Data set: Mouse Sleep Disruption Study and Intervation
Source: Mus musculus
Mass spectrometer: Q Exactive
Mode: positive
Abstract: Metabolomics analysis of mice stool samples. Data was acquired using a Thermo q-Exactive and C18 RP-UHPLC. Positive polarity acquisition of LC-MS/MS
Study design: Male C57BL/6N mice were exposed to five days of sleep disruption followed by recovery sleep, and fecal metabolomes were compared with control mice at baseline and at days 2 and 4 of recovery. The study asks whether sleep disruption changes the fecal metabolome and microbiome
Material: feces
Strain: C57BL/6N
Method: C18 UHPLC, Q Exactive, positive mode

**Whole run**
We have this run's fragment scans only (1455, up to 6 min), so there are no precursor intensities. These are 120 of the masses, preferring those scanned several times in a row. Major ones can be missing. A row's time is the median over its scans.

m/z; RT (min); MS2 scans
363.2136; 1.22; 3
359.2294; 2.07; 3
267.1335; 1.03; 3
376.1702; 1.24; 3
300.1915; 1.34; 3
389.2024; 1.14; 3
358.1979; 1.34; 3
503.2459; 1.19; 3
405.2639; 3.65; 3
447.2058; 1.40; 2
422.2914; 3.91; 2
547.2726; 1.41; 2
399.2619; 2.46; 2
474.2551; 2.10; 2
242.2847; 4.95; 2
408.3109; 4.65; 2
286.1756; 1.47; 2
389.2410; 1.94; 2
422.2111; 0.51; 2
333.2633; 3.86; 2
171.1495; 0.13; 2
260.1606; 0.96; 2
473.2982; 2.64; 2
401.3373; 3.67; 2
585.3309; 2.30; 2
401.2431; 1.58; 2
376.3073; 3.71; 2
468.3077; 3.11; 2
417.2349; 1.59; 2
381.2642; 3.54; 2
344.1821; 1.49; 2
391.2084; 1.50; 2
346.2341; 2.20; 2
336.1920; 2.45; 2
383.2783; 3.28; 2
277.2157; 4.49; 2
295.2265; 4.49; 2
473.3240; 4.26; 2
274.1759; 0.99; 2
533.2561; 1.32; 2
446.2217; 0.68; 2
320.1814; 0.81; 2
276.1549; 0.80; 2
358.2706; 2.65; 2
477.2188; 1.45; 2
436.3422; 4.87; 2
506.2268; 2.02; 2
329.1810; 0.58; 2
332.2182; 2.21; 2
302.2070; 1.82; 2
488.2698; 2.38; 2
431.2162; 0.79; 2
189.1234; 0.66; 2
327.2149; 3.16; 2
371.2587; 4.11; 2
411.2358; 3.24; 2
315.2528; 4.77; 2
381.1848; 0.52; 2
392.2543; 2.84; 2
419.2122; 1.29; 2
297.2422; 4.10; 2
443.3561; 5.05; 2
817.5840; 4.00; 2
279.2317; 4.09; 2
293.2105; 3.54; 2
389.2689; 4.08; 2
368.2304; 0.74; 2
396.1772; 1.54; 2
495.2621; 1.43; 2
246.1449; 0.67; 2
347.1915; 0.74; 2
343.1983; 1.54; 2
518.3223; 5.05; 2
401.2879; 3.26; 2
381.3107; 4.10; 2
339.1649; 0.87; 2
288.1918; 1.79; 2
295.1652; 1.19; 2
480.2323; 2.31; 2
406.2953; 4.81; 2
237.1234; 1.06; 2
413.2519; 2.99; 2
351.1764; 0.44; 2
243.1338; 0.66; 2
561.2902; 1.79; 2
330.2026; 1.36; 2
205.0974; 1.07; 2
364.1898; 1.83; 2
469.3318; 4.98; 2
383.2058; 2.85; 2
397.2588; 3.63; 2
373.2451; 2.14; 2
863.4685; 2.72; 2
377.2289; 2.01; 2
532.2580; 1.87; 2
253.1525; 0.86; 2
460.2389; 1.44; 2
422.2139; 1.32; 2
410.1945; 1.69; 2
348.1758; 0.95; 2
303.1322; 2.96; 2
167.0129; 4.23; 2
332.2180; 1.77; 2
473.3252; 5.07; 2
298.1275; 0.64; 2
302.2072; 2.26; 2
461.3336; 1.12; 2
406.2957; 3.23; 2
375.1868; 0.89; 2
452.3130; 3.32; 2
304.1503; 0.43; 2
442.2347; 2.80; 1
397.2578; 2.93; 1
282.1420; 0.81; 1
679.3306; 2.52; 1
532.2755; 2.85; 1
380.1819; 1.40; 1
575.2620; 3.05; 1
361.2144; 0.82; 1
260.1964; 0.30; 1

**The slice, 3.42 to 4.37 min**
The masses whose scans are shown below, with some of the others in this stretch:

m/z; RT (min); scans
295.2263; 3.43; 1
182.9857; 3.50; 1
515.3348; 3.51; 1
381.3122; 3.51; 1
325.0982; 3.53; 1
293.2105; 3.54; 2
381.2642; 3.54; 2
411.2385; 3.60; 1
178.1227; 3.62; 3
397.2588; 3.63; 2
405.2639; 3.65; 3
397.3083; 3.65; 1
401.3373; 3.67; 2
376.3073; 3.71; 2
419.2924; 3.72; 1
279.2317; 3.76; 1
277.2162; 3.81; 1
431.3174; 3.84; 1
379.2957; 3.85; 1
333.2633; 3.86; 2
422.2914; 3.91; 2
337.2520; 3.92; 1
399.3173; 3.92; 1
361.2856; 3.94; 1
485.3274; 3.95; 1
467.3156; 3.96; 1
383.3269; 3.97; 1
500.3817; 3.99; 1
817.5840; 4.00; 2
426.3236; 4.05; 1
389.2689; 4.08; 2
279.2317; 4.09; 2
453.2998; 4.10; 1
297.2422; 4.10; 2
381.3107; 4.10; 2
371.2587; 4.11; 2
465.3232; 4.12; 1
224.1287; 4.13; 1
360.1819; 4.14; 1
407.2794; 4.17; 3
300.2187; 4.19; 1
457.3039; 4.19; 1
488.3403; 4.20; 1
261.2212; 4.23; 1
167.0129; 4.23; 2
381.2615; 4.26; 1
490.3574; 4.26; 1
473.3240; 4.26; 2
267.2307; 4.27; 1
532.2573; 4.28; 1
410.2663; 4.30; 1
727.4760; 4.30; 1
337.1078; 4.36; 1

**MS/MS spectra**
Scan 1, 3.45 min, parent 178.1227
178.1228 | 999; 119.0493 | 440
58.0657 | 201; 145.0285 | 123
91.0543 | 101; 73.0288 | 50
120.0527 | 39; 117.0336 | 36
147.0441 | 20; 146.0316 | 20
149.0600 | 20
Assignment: Ion C11H16NO+, likely [M]+ of C11H16NO; structure open. A better scan would help confirm this. Confidence 0.77.
Peaks:
178.1228 C11H16NO+ precursor
119.0493 C8H7O+ (loss of C3H9N)
91.0543 C7H7+ (loss of C4H9NO)
58.0657 C3H8N+ (loss of C8H8O)
Chance of each structure for C11H16NO [M]+:
(3-formylphenyl)methyl-trimethylazanium, C[N+](C)(C)Cc1cccc(C=O)c1: 0.23
trimethyl(phenacyl)azanium, C[N+](C)(C)CC(=O)c1ccccc1: 0.13
(2-formylphenyl)methyl-trimethylazanium, C[N+](C)(C)Cc1ccccc1C=O: 0.08
(4-formylphenyl)methyl-trimethylazanium, C[N+](C)(C)Cc1ccc(C=O)cc1: 0.03
none of these: 0.53

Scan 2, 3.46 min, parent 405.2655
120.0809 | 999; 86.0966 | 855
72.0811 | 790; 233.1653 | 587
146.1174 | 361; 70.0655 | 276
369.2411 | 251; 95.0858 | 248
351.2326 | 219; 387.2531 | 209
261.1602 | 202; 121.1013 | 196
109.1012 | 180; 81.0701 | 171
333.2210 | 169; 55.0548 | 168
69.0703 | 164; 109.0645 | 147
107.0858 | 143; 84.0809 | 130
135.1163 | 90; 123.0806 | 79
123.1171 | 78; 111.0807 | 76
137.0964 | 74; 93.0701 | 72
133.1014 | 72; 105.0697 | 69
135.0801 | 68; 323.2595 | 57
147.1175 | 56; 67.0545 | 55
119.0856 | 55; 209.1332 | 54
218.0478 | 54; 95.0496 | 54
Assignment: Mass differences fit 3 H2O to 351.2326. By mass alone: 147.1175 C11H15+, 135.1163 C10H15+, 133.1014 C10H13+, 123.1171 C9H15+, 121.1013 C9H13+, 119.0856 C9H11+, 109.1012 C8H13+, 107.0858 C8H11+, 105.0697 C8H9+, 95.0858 C7H11+, 95.0496 C6H7O+, 93.0701 C7H9+, 86.0966 C5H12N+, 84.0809 C5H10N+, 81.0701 C6H9+, 72.0811 C4H10N+, 70.0655 C4H8N+, 69.0703 C5H9+, 67.0545 C5H7+, 55.0548 C4H7+. Possible markers: 86.0966 (leucine or isoleucine immonium), 70.0655 (proline immonium). No formula scored well. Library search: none.

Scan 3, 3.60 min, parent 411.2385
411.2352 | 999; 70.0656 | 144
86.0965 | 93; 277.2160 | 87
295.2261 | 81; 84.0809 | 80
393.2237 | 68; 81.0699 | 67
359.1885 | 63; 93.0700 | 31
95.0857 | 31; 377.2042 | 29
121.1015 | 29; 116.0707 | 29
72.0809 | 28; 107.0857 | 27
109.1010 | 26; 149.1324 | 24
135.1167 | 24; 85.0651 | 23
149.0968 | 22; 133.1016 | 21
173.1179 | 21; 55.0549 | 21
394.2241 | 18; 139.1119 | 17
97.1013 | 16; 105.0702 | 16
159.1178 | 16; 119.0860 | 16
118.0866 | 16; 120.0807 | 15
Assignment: By mass alone: 173.1179 C9H17O3+, 159.1178 C12H15+, 149.1324 C11H17+, 149.0968 C10H13O+, 135.1167 C10H15+, 133.1016 C10H13+, 121.1015 C9H13+, 119.0860 C9H11+, 118.0866 C5H12NO2+, 116.0707 C5H10NO2+, 109.1010 C8H13+, 107.0857 C8H11+, 105.0702 C8H9+, 97.1013 C7H13+, 95.0857 C7H11+, 93.0700 C7H9+, 86.0965 C5H12N+, 84.0809 C5H10N+, 81.0699 C6H9+, 72.0809 C4H10N+, 70.0656 C4H8N+, 55.0549 C4H7+. Possible markers: 86.0965 (leucine or isoleucine immonium), 84.0809 (lysine or pipecolate immonium), 70.0656 (proline immonium). Ranked ion formulas (unconfirmed): C23H31N4O3+, score 0.14. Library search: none.

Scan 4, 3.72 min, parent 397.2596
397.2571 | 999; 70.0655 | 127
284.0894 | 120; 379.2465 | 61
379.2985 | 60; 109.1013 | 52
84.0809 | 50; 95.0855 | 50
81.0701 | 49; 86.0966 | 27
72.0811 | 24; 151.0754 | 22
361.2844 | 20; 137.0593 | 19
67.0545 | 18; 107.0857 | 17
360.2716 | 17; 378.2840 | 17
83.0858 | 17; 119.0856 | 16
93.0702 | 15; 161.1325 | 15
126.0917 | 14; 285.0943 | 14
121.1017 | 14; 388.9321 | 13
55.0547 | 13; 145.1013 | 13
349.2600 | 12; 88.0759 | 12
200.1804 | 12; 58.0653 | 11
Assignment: Mass differences fit HCl to 361.2844. By mass alone: 161.1325 C12H17+, 145.1013 C11H13+, 126.0917 C7H12NO+, 121.1017 C9H13+, 119.0856 C9H11+, 109.1013 C8H13+, 107.0857 C8H11+, 95.0855 C7H11+, 93.0702 C7H9+, 88.0759 C4H10NO+, 86.0966 C5H12N+, 84.0809 C5H10N+, 83.0858 C6H11+, 81.0701 C6H9+, 72.0811 C4H10N+, 70.0655 C4H8N+, 67.0545 C5H7+, 58.0653 C3H8N+, 55.0547 C4H7+. Possible markers: 86.0966 (leucine or isoleucine immonium), 84.0809 (lysine or pipecolate immonium), 70.0655 (proline immonium). No formula scored well. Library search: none.

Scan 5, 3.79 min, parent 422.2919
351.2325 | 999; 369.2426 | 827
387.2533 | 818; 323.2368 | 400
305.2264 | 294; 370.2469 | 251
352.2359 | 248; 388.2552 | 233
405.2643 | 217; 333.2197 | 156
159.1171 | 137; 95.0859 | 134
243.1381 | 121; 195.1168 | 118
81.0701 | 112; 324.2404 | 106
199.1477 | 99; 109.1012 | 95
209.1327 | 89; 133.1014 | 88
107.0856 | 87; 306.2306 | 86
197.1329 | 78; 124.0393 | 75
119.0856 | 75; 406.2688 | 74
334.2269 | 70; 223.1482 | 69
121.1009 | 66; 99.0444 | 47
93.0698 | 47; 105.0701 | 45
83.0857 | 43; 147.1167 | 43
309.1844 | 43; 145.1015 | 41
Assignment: [M+NH4]+ of C24H36O5; a weak lead is 3a-7,12-diketo-cholanic-acid, CC(CCC(=O)O)C1CCC2C3C(=O)CC4CC(O)CCC4(C)C3CC(=O)C12C or something close to it. Confidence 0.65.
Peaks:
405.2643 C24H37O5+ (loss of NH3)
387.2533 C24H35O4+ (loss of H2O + NH3)
369.2426 C24H33O3+ (loss of 2 H2O + NH3)
351.2325 C24H31O2+
333.2197 C24H29O+
323.2368 C23H31O+
309.1844 C21H25O2+
305.2264 C23H29+
223.1482 C17H19+
209.1327 C16H17+
199.1477 C15H19+
197.1329 C15H17+
195.1168 C15H15+
159.1171 C12H15+
147.1167 C11H15+
145.1015 C11H13+
133.1014 C10H13+
121.1009 C9H13+
119.0856 C9H11+
109.1012 C8H13+
107.0856 C8H11+
105.0701 C8H9+
99.0444 C5H7O2+
95.0859 C7H11+
93.0698 C7H9+
83.0857 C6H11+
81.0701 C6H9+
Chance of each structure for C24H36O5 [M+NH4]+:
3a-7,12-diketo-cholanic-acid, CC(CCC(=O)O)C1CCC2C3C(=O)CC4CC(O)CCC4(C)C3CC(=O)C12C: 0.34
3alpha-Hydroxy-1,7-dioxo-5beta-cholan-24-oic Acid, CC(CCC(=O)O)C1CCC2C3C(=O)CC4CC(O)CC(=O)C4(C)C3CCC12C: 0.05
CC(CCC(=O)O)C1CCC2C3CC(=O)C4CC(=O)CCC4(C)C3CC(O)C12C: 0.03
none of these: 0.58

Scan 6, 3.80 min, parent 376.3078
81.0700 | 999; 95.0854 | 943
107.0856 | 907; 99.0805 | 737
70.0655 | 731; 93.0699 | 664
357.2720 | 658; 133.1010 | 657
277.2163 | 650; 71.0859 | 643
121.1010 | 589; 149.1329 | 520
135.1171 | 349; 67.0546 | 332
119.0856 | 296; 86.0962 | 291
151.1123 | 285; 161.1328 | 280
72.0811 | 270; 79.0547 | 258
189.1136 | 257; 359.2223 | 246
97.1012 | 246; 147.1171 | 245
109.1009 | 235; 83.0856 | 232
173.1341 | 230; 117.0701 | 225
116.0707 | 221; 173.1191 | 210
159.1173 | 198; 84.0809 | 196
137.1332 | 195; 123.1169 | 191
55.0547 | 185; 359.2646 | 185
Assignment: Best ion formula, uncertain: C20H42NO5+. A better scan would help confirm this. Confidence 0.50.
Peaks:
277.2163 C18H29O2+
173.1191 C12H15N+•
161.1328 C12H17+
159.1173 C12H15+
151.1123 C10H15O+
149.1329 C11H17+
147.1171 C11H15+
137.1332 C10H17+
135.1171 C10H15+
133.1010 C10H13+
123.1169 C9H15+
121.1010 C9H13+
119.0856 C9H11+
117.0701 C9H9+
109.1009 C8H13+
107.0856 C8H11+
99.0805 C6H11O+
97.1012 C7H13+
95.0854 C7H11+
93.0699 C7H9+
83.0856 C6H11+
81.0700 C6H9+
79.0547 C6H7+
71.0859 C5H11+
67.0546 C5H7+
55.0547 C4H7+

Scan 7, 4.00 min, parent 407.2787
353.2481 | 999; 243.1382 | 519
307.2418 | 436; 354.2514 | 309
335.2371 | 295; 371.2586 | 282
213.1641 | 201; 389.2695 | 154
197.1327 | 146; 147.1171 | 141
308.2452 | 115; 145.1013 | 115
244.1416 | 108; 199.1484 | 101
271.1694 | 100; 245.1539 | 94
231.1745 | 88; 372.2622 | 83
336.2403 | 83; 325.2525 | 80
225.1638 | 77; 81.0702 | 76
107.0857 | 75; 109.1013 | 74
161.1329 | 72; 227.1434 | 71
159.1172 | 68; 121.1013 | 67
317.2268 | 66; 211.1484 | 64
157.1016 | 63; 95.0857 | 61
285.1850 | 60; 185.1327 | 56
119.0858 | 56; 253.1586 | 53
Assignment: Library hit: 3-alpha-7-beta-12-keto; C24H38O5; [M+H]+; CC(CCC(=O)O)C1CCC2C3C(O)CC4CC(O)CCC4(C)C3CC(=O)C12C.
Peaks:
389.2695 C24H37O4+ (loss of H2O)
371.2586 C24H35O3+ (loss of 2 H2O)
353.2481 C24H33O2+ (loss of 3 H2O)
335.2371 C24H31O+
325.2525 C23H33O+
317.2268 C24H29+
307.2418 C23H31+
245.1539 C16H21O2+ (loss of C8H18O3)
231.1745 C16H23O+ (loss of C8H16O4)
213.1641 C16H21+ (loss of C8H18O5)
211.1484 C16H19+
199.1484 C15H19+
197.1327 C15H17+
185.1327 C14H17+
161.1329 C12H17+
159.1172 C12H15+
157.1016 C12H13+
147.1171 C11H15+
145.1013 C11H13+
121.1013 C9H13+
119.0858 C9H11+
109.1013 C8H13+
107.0857 C8H11+
95.0857 C7H11+
81.0702 C6H9+

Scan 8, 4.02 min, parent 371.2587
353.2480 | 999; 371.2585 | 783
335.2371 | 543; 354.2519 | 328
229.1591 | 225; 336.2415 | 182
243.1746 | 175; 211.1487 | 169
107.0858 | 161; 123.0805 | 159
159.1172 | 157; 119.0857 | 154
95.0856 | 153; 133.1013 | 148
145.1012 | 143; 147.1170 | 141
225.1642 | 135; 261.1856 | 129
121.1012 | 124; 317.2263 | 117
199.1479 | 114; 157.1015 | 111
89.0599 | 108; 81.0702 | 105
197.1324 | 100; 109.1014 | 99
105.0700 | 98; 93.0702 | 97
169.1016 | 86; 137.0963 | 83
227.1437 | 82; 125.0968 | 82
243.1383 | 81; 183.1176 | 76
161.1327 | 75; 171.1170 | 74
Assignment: Elutes with scan 7, and together they fit one molecule, C24H38O5, as [M+H]+ there and [M+H-2H2O]+ here. That would make the ion C24H35O3+.
Peaks:
371.2585 C24H35O3+ precursor
353.2480 C24H33O2+ (loss of H2O)
335.2371 C24H31O+ (loss of 2 H2O)
317.2263 C24H29+ (loss of 3 H2O)
261.1856 C17H25O2+ (loss of C7H10O)
243.1746 C17H23O+ (loss of C7H12O2)
243.1383 C16H19O2+ (loss of C8H16O)
229.1591 C16H21O+ (loss of C8H14O2)
227.1437 C16H19O+ (loss of C8H16O2)
225.1642 C17H21+ (loss of C7H14O3)
211.1487 C16H19+ (loss of C8H16O3)
199.1479 C15H19+ (loss of C9H16O3)
197.1324 C15H17+ (loss of C9H18O3)
183.1176 C14H15+ (loss of C10H20O3)
171.1170 C13H15+
169.1016 C13H13+
161.1327 C12H17+
159.1172 C12H15+
157.1015 C12H13+
147.1170 C11H15+
145.1012 C11H13+
137.0963 C9H13O+
133.1013 C10H13+
125.0968 C8H13O+
123.0805 C8H11O+
121.1012 C9H13+
119.0857 C9H11+
109.1014 C8H13+
107.0858 C8H11+
105.0700 C8H9+
95.0856 C7H11+
93.0702 C7H9+
81.0702 C6H9+
Chance of each structure for C24H38O5 [M+H-2H2O]+:
CC(CCC(=O)O)C1CCC2C3C(=CC(O)C12C)C1(C)CCC(O)CC1CC3O: 0.12
CC(CCC(=O)O)C1CCC2C3C(=O)C(O)C4CC(O)CCC4(C)C3CCC12C: 0.10
CC(CCC(=O)O)C1CCC2C3C(O)C=C4CC(O)CCC4(C)C3C(O)CC12C: 0.03
none of these: 0.75

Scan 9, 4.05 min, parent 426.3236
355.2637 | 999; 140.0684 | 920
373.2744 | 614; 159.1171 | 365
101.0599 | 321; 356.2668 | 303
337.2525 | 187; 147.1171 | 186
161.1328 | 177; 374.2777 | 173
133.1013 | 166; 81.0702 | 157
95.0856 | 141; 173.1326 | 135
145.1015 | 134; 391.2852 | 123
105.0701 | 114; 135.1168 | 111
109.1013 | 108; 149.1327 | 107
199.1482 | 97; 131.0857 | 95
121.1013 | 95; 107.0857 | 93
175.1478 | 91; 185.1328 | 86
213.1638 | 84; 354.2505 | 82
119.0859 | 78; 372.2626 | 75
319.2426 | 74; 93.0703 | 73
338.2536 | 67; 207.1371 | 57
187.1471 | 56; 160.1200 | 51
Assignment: [M+NH4]+ of C24H40O5; best candidate, uncertain: Muricholic acid, CC(CCC(=O)O)C1CCC2C3C(O)C(O)C4CC(O)CCC4(C)C3CCC12C. A better scan would help confirm this. Confidence 0.67.
Peaks:
391.2852 C24H39O4+ (loss of H2O + NH3)
373.2744 C24H37O3+ (loss of 2 H2O + NH3)
355.2637 C24H35O2+
337.2525 C24H33O+
213.1638 C16H21+
207.1371 C13H19O2+
199.1482 C15H19+
185.1328 C14H17+
175.1478 C13H19+
173.1326 C13H17+
161.1328 C12H17+
159.1171 C12H15+
149.1327 C11H17+
147.1171 C11H15+
145.1015 C11H13+
135.1168 C10H15+
133.1013 C10H13+
131.0857 C10H11+
121.1013 C9H13+
119.0859 C9H11+
109.1013 C8H13+
107.0857 C8H11+
105.0701 C8H9+
101.0599 C5H9O2+
95.0856 C7H11+
93.0703 C7H9+
81.0702 C6H9+
Chance of each structure for C24H40O5 [M+NH4]+:
Muricholic acid, CC(CCC(=O)O)C1CCC2C3C(O)C(O)C4CC(O)CCC4(C)C3CCC12C: 0.67
CC(CCC(=O)O)C1CCC2C3C(O)CC4CC(O)CCC4(C)C3C(O)CC12C: 0.04
none of these: 0.29

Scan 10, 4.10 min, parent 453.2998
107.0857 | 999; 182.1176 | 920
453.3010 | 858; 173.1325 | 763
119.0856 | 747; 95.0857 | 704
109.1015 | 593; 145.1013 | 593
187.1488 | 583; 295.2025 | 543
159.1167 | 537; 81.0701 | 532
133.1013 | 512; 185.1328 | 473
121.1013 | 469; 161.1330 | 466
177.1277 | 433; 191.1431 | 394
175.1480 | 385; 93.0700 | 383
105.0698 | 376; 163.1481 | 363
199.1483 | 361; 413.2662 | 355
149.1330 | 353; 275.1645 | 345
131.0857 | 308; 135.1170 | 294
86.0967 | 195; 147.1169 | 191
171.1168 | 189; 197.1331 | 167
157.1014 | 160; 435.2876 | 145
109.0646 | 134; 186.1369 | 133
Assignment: By mass alone: 173.1325 C13H17+, 171.1168 C13H15+, 163.1481 C12H19+, 161.1330 C12H17+, 159.1167 C12H15+, 157.1014 C12H13+, 149.1330 C11H17+, 147.1169 C11H15+, 145.1013 C11H13+, 135.1170 C10H15+, 133.1013 C10H13+, 131.0857 C10H11+, 121.1013 C9H13+, 119.0856 C9H11+, 109.1015 C8H13+, 107.0857 C8H11+, 105.0698 C8H9+, 95.0857 C7H11+, 93.0700 C7H9+, 86.0967 C5H12N+, 81.0701 C6H9+. Possible markers: 86.0967 (leucine or isoleucine immonium). No formula scored well. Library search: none.

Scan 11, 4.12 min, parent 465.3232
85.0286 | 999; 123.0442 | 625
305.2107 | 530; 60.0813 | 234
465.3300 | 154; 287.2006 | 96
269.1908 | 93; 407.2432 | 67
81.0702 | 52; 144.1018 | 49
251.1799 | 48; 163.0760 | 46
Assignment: Best ion formula, uncertain: C27H45O6+. Confidence 0.54.
Peaks:
407.2432 C23H35O6+ (loss of C4H10)
305.2107 C19H29O3+ (loss of C8H16O3)
287.2006 C19H27O2+ (loss of C8H18O4)
251.1799 C19H23+
163.0760 C10H11O2+
123.0442 C7H7O2+
85.0286 C4H5O2+
81.0702 C6H9+
Chance of each structure for C27H44O6 [M+H]+:
atroviolacegenin, CC1C2C(CC3C4CC(O)C5CC(O)C(O)CC5(C)C4CCC32C)OC12CCC(CO)CO2: 0.11
none of these: 0.89

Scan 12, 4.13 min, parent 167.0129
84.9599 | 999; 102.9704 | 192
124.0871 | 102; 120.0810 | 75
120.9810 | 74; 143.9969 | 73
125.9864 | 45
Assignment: Reads as calcium adduct ion (CaC5H7N2O2+). Confidence 0.86.

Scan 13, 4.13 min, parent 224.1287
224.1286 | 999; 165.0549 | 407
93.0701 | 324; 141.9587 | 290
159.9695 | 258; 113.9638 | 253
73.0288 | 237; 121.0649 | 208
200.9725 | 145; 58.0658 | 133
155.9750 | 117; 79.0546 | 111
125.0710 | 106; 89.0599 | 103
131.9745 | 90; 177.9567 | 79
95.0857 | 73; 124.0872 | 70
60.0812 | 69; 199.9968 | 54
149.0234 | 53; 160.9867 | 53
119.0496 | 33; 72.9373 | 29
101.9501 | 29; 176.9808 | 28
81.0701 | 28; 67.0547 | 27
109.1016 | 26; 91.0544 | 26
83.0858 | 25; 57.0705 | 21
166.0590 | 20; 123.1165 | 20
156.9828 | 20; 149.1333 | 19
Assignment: Best ion formula, uncertain: C12H18NO3+. Confidence 0.85.
Peaks:
224.1286 C12H18NO3+ precursor
165.0549 C9H9O3+ (loss of C3H9N)
149.1333 C11H17+ (loss of CHNO3)
123.1165 C9H15+ (loss of C3H3NO3)
121.0649 C8H9O+ (loss of C4H9NO2)
119.0496 C8H7O+ (loss of C4H11NO2)
109.1016 C8H13+ (loss of C4H5NO3)
95.0857 C7H11+ (loss of C5H7NO3)
93.0701 C7H9+ (loss of C5H9NO3)
91.0544 C7H7+ (loss of C5H11NO3)
83.0858 C6H11+ (loss of C6H7NO3)
81.0701 C6H9+ (loss of C6H9NO3)
79.0546 C6H7+ (loss of C6H11NO3)
73.0288 C3H5O2+ (loss of C9H13NO)
67.0547 C5H7+ (loss of C7H11NO3)
60.0812 C3H10N+ (loss of C9H8O3)
58.0658 C3H8N+ (loss of C9H10O3)
57.0705 C4H9+ (loss of C8H9NO3)

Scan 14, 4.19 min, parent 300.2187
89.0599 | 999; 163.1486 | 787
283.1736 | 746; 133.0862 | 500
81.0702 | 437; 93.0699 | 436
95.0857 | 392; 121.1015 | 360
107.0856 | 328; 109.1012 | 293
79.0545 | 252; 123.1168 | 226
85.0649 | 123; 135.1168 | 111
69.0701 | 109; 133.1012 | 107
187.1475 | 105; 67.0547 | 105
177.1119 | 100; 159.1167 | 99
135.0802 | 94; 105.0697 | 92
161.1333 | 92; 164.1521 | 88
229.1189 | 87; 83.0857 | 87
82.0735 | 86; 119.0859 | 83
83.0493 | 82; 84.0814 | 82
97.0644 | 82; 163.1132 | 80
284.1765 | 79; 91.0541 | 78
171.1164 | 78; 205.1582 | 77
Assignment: Best ion formula, uncertain: C16H30NO4+. A better scan would help confirm this. Confidence 0.58.
Peaks:
205.1582 C14H21O+
187.1475 C14H19+
171.1164 C13H15+
163.1486 C12H19+ (loss of C4H11NO4)
161.1333 C12H17+
159.1167 C12H15+
135.1168 C10H15+ (loss of C6H15NO4)
135.0802 C9H11O+
133.1012 C10H13+
123.1168 C9H15+ (loss of C7H15NO4)
121.1015 C9H13+ (loss of C7H17NO4)
119.0859 C9H11+
109.1012 C8H13+ (loss of C8H17NO4)
107.0856 C8H11+ (loss of C8H19NO4)
105.0697 C8H9+
97.0644 C6H9O+
95.0857 C7H11+
93.0699 C7H9+
91.0541 C7H7+
85.0649 C5H9O+
83.0857 C6H11+
83.0493 C5H7O+
81.0702 C6H9+
79.0545 C6H7+
69.0701 C5H9+
67.0547 C5H7+

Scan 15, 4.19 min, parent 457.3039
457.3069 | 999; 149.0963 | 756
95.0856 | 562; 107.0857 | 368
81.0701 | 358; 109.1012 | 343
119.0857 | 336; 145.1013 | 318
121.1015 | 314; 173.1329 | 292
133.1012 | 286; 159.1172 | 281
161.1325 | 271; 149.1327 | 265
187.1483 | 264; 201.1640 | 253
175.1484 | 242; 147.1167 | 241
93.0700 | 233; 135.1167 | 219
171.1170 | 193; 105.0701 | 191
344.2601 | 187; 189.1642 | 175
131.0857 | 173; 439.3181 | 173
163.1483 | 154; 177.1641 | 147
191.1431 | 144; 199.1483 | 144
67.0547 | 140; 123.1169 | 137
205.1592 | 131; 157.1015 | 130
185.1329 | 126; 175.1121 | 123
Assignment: By mass alone: 173.1329 C13H17+, 171.1170 C13H15+, 163.1483 C12H19+, 161.1325 C12H17+, 159.1172 C12H15+, 157.1015 C12H13+, 149.1327 C11H17+, 147.1167 C11H15+, 145.1013 C11H13+, 135.1167 C10H15+, 133.1012 C10H13+, 131.0857 C10H11+, 123.1169 C9H15+, 121.1015 C9H13+, 119.0857 C9H11+, 109.1012 C8H13+, 107.0857 C8H11+, 105.0701 C8H9+, 95.0856 C7H11+, 93.0700 C7H9+, 81.0701 C6H9+, 67.0547 C5H7+. No formula scored well. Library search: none.

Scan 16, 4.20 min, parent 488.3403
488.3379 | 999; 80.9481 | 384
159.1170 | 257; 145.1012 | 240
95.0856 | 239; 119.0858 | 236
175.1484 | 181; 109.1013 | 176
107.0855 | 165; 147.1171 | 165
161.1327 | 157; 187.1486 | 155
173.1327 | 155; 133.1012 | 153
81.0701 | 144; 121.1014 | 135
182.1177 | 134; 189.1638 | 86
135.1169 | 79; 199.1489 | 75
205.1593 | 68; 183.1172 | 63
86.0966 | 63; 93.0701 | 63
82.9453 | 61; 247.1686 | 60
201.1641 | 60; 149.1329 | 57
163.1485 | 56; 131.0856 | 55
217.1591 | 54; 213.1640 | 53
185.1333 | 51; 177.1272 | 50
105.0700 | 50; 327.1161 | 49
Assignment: Best ion formula, uncertain: C29H46NO5+. Another ion of the same compound would help confirm this. Confidence 0.59.
Peaks:
488.3379 C29H46NO5+ precursor
247.1686 C16H23O2+
217.1591 C15H21O+
213.1640 C16H21+
205.1593 C14H21O+
201.1641 C15H21+
199.1489 C15H19+
189.1638 C14H21+
187.1486 C14H19+
185.1333 C14H17+
183.1172 C14H15+
182.1177 C10H16NO2+
177.1272 C12H17O+
175.1484 C13H19+
173.1327 C13H17+
163.1485 C12H19+
161.1327 C12H17+
159.1170 C12H15+
149.1329 C11H17+
147.1171 C11H15+
145.1012 C11H13+
135.1169 C10H15+
133.1012 C10H13+
131.0856 C10H11+
121.1014 C9H13+
119.0858 C9H11+
109.1013 C8H13+
107.0855 C8H11+
105.0700 C8H9+
95.0856 C7H11+
93.0701 C7H9+
81.0701 C6H9+

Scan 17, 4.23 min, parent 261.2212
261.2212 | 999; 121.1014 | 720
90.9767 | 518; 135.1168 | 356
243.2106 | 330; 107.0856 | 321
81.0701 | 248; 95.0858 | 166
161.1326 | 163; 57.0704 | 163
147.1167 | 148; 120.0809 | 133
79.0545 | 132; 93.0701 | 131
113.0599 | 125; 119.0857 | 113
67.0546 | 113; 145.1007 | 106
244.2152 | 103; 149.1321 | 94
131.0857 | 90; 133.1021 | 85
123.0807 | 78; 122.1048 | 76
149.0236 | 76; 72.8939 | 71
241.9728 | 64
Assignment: Mass differences fit H2O to 243.2106. By mass alone: 161.1326 C12H17+, 149.1321 C11H17+, 147.1167 C11H15+, 145.1007 C11H13+, 135.1168 C10H15+, 133.1021 C10H13+, 131.0857 C10H11+, 121.1014 C9H13+, 119.0857 C9H11+, 107.0856 C8H11+, 95.0858 C7H11+, 93.0701 C7H9+, 81.0701 C6H9+, 79.0545 C6H7+, 67.0546 C5H7+, 57.0704 C4H9+. No formula scored well. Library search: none.

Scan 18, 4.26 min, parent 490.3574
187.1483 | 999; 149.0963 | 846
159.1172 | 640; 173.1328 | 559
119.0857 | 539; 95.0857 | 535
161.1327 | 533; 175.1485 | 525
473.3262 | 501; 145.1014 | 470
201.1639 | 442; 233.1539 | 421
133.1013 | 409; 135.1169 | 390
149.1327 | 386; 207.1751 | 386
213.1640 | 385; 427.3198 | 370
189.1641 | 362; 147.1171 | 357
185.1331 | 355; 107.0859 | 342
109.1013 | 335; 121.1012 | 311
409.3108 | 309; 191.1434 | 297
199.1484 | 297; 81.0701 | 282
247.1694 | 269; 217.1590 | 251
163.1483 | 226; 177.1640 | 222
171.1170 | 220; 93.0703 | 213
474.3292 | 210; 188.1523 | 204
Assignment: By mass alone: 173.1328 C13H17+, 171.1170 C13H15+, 163.1483 C12H19+, 161.1327 C12H17+, 159.1172 C12H15+, 149.1327 C11H17+, 147.1171 C11H15+, 145.1014 C11H13+, 135.1169 C10H15+, 133.1013 C10H13+, 121.1012 C9H13+, 119.0857 C9H11+, 109.1013 C8H13+, 107.0859 C8H11+, 95.0857 C7H11+, 93.0703 C7H9+, 81.0701 C6H9+. No formula scored well. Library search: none.

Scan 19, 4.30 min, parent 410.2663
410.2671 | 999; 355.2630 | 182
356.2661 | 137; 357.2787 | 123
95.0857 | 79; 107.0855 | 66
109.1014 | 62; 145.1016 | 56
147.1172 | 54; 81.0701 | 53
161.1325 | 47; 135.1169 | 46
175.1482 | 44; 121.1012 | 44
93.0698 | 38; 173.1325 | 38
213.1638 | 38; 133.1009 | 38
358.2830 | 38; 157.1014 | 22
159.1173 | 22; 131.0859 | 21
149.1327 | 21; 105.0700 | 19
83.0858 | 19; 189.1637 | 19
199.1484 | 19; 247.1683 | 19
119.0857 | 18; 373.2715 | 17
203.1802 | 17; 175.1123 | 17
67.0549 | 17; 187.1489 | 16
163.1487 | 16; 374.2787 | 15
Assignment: By mass alone: 173.1325 C13H17+, 163.1487 C12H19+, 161.1325 C12H17+, 159.1173 C12H15+, 157.1014 C12H13+, 149.1327 C11H17+, 147.1172 C11H15+, 145.1016 C11H13+, 135.1169 C10H15+, 133.1009 C10H13+, 131.0859 C10H11+, 121.1012 C9H13+, 119.0857 C9H11+, 109.1014 C8H13+, 107.0855 C8H11+, 105.0700 C8H9+, 95.0857 C7H11+, 93.0698 C7H9+, 83.0858 C6H11+, 81.0701 C6H9+, 67.0549 C5H7+. No formula scored well. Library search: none.

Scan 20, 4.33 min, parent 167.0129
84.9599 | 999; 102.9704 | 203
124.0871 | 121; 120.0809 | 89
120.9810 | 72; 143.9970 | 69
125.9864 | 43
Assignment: Reads as calcium adduct ion (CaC5H7N2O2+). Confidence 0.86.

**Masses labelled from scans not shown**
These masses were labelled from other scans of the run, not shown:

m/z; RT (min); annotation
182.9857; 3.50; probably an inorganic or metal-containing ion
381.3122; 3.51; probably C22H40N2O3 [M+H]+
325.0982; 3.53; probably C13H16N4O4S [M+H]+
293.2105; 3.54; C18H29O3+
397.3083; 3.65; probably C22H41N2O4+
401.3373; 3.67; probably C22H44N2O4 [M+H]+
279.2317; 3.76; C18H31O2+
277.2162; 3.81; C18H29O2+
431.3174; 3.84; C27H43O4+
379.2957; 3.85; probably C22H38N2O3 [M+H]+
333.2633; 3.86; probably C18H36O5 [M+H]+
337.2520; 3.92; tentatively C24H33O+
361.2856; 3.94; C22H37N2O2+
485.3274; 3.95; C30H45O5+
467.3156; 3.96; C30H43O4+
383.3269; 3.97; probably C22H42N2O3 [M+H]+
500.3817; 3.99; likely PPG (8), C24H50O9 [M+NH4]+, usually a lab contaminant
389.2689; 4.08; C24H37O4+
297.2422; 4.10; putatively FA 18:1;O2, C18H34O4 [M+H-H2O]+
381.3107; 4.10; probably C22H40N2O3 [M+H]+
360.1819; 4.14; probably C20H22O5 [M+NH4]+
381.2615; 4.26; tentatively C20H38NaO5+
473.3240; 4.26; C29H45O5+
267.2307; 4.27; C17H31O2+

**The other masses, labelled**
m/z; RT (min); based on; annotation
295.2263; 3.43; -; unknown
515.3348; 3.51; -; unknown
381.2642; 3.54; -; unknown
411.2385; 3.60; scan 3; unknown
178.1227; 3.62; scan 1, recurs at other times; probably C11H16NO [M]+ (perhaps background, or a peak's tail)
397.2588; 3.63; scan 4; unknown
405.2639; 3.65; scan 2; unknown
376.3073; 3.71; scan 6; tentatively C20H42NO5+
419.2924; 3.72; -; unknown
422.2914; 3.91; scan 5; tentatively 3a-7,12-diketo-cholanic-acid or an isomer, C24H36O5 [M+NH4]+
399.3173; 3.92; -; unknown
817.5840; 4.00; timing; probably [2M+H]+ of the molecule that gives 426.3236 (tentatively Muricholic acid)
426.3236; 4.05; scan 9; tentatively Muricholic acid, C24H40O5 [M+NH4]+
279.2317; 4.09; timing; probably [M+H-2H2O]+ of the molecule that gives 297.2422 (putatively FA 18:1;O2)
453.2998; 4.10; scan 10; unknown
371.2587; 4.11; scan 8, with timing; probably [M+H-2H2O]+ of the molecule that gives 407.2794 (putatively 3-alpha-7-beta-12-keto)
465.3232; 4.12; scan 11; tentatively C27H45O6+
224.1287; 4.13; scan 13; tentatively C12H18NO3+
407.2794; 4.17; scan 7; putatively 3-alpha-7-beta-12-keto, C24H38O5 [M+H]+
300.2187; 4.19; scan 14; tentatively C16H30NO4+
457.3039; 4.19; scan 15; unknown
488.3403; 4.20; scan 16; tentatively C29H46NO5+
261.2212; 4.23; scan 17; unknown
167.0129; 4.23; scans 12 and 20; probably a calcium adduct ion
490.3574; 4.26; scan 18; unknown
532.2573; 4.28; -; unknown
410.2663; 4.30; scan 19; unknown
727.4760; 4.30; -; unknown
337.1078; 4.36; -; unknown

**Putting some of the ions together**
- At 4.05 min, 2 masses probably come from one molecule, tentatively Muricholic acid (C24H40O5): 426.3236 [M+NH4]+ and 817.5840 [2M+H]+.
- At 4.10 min, 2 masses probably come from one molecule, putatively FA 18:1;O2 (C18H34O4): 297.2422 [M+H-H2O]+ and 279.2317 [M+H-2H2O]+.
- At 4.17 min, 2 masses probably come from one molecule, putatively 3-alpha-7-beta-12-keto (C24H38O5): 407.2794 [M+H]+ and 371.2587 [M+H-2H2O]+.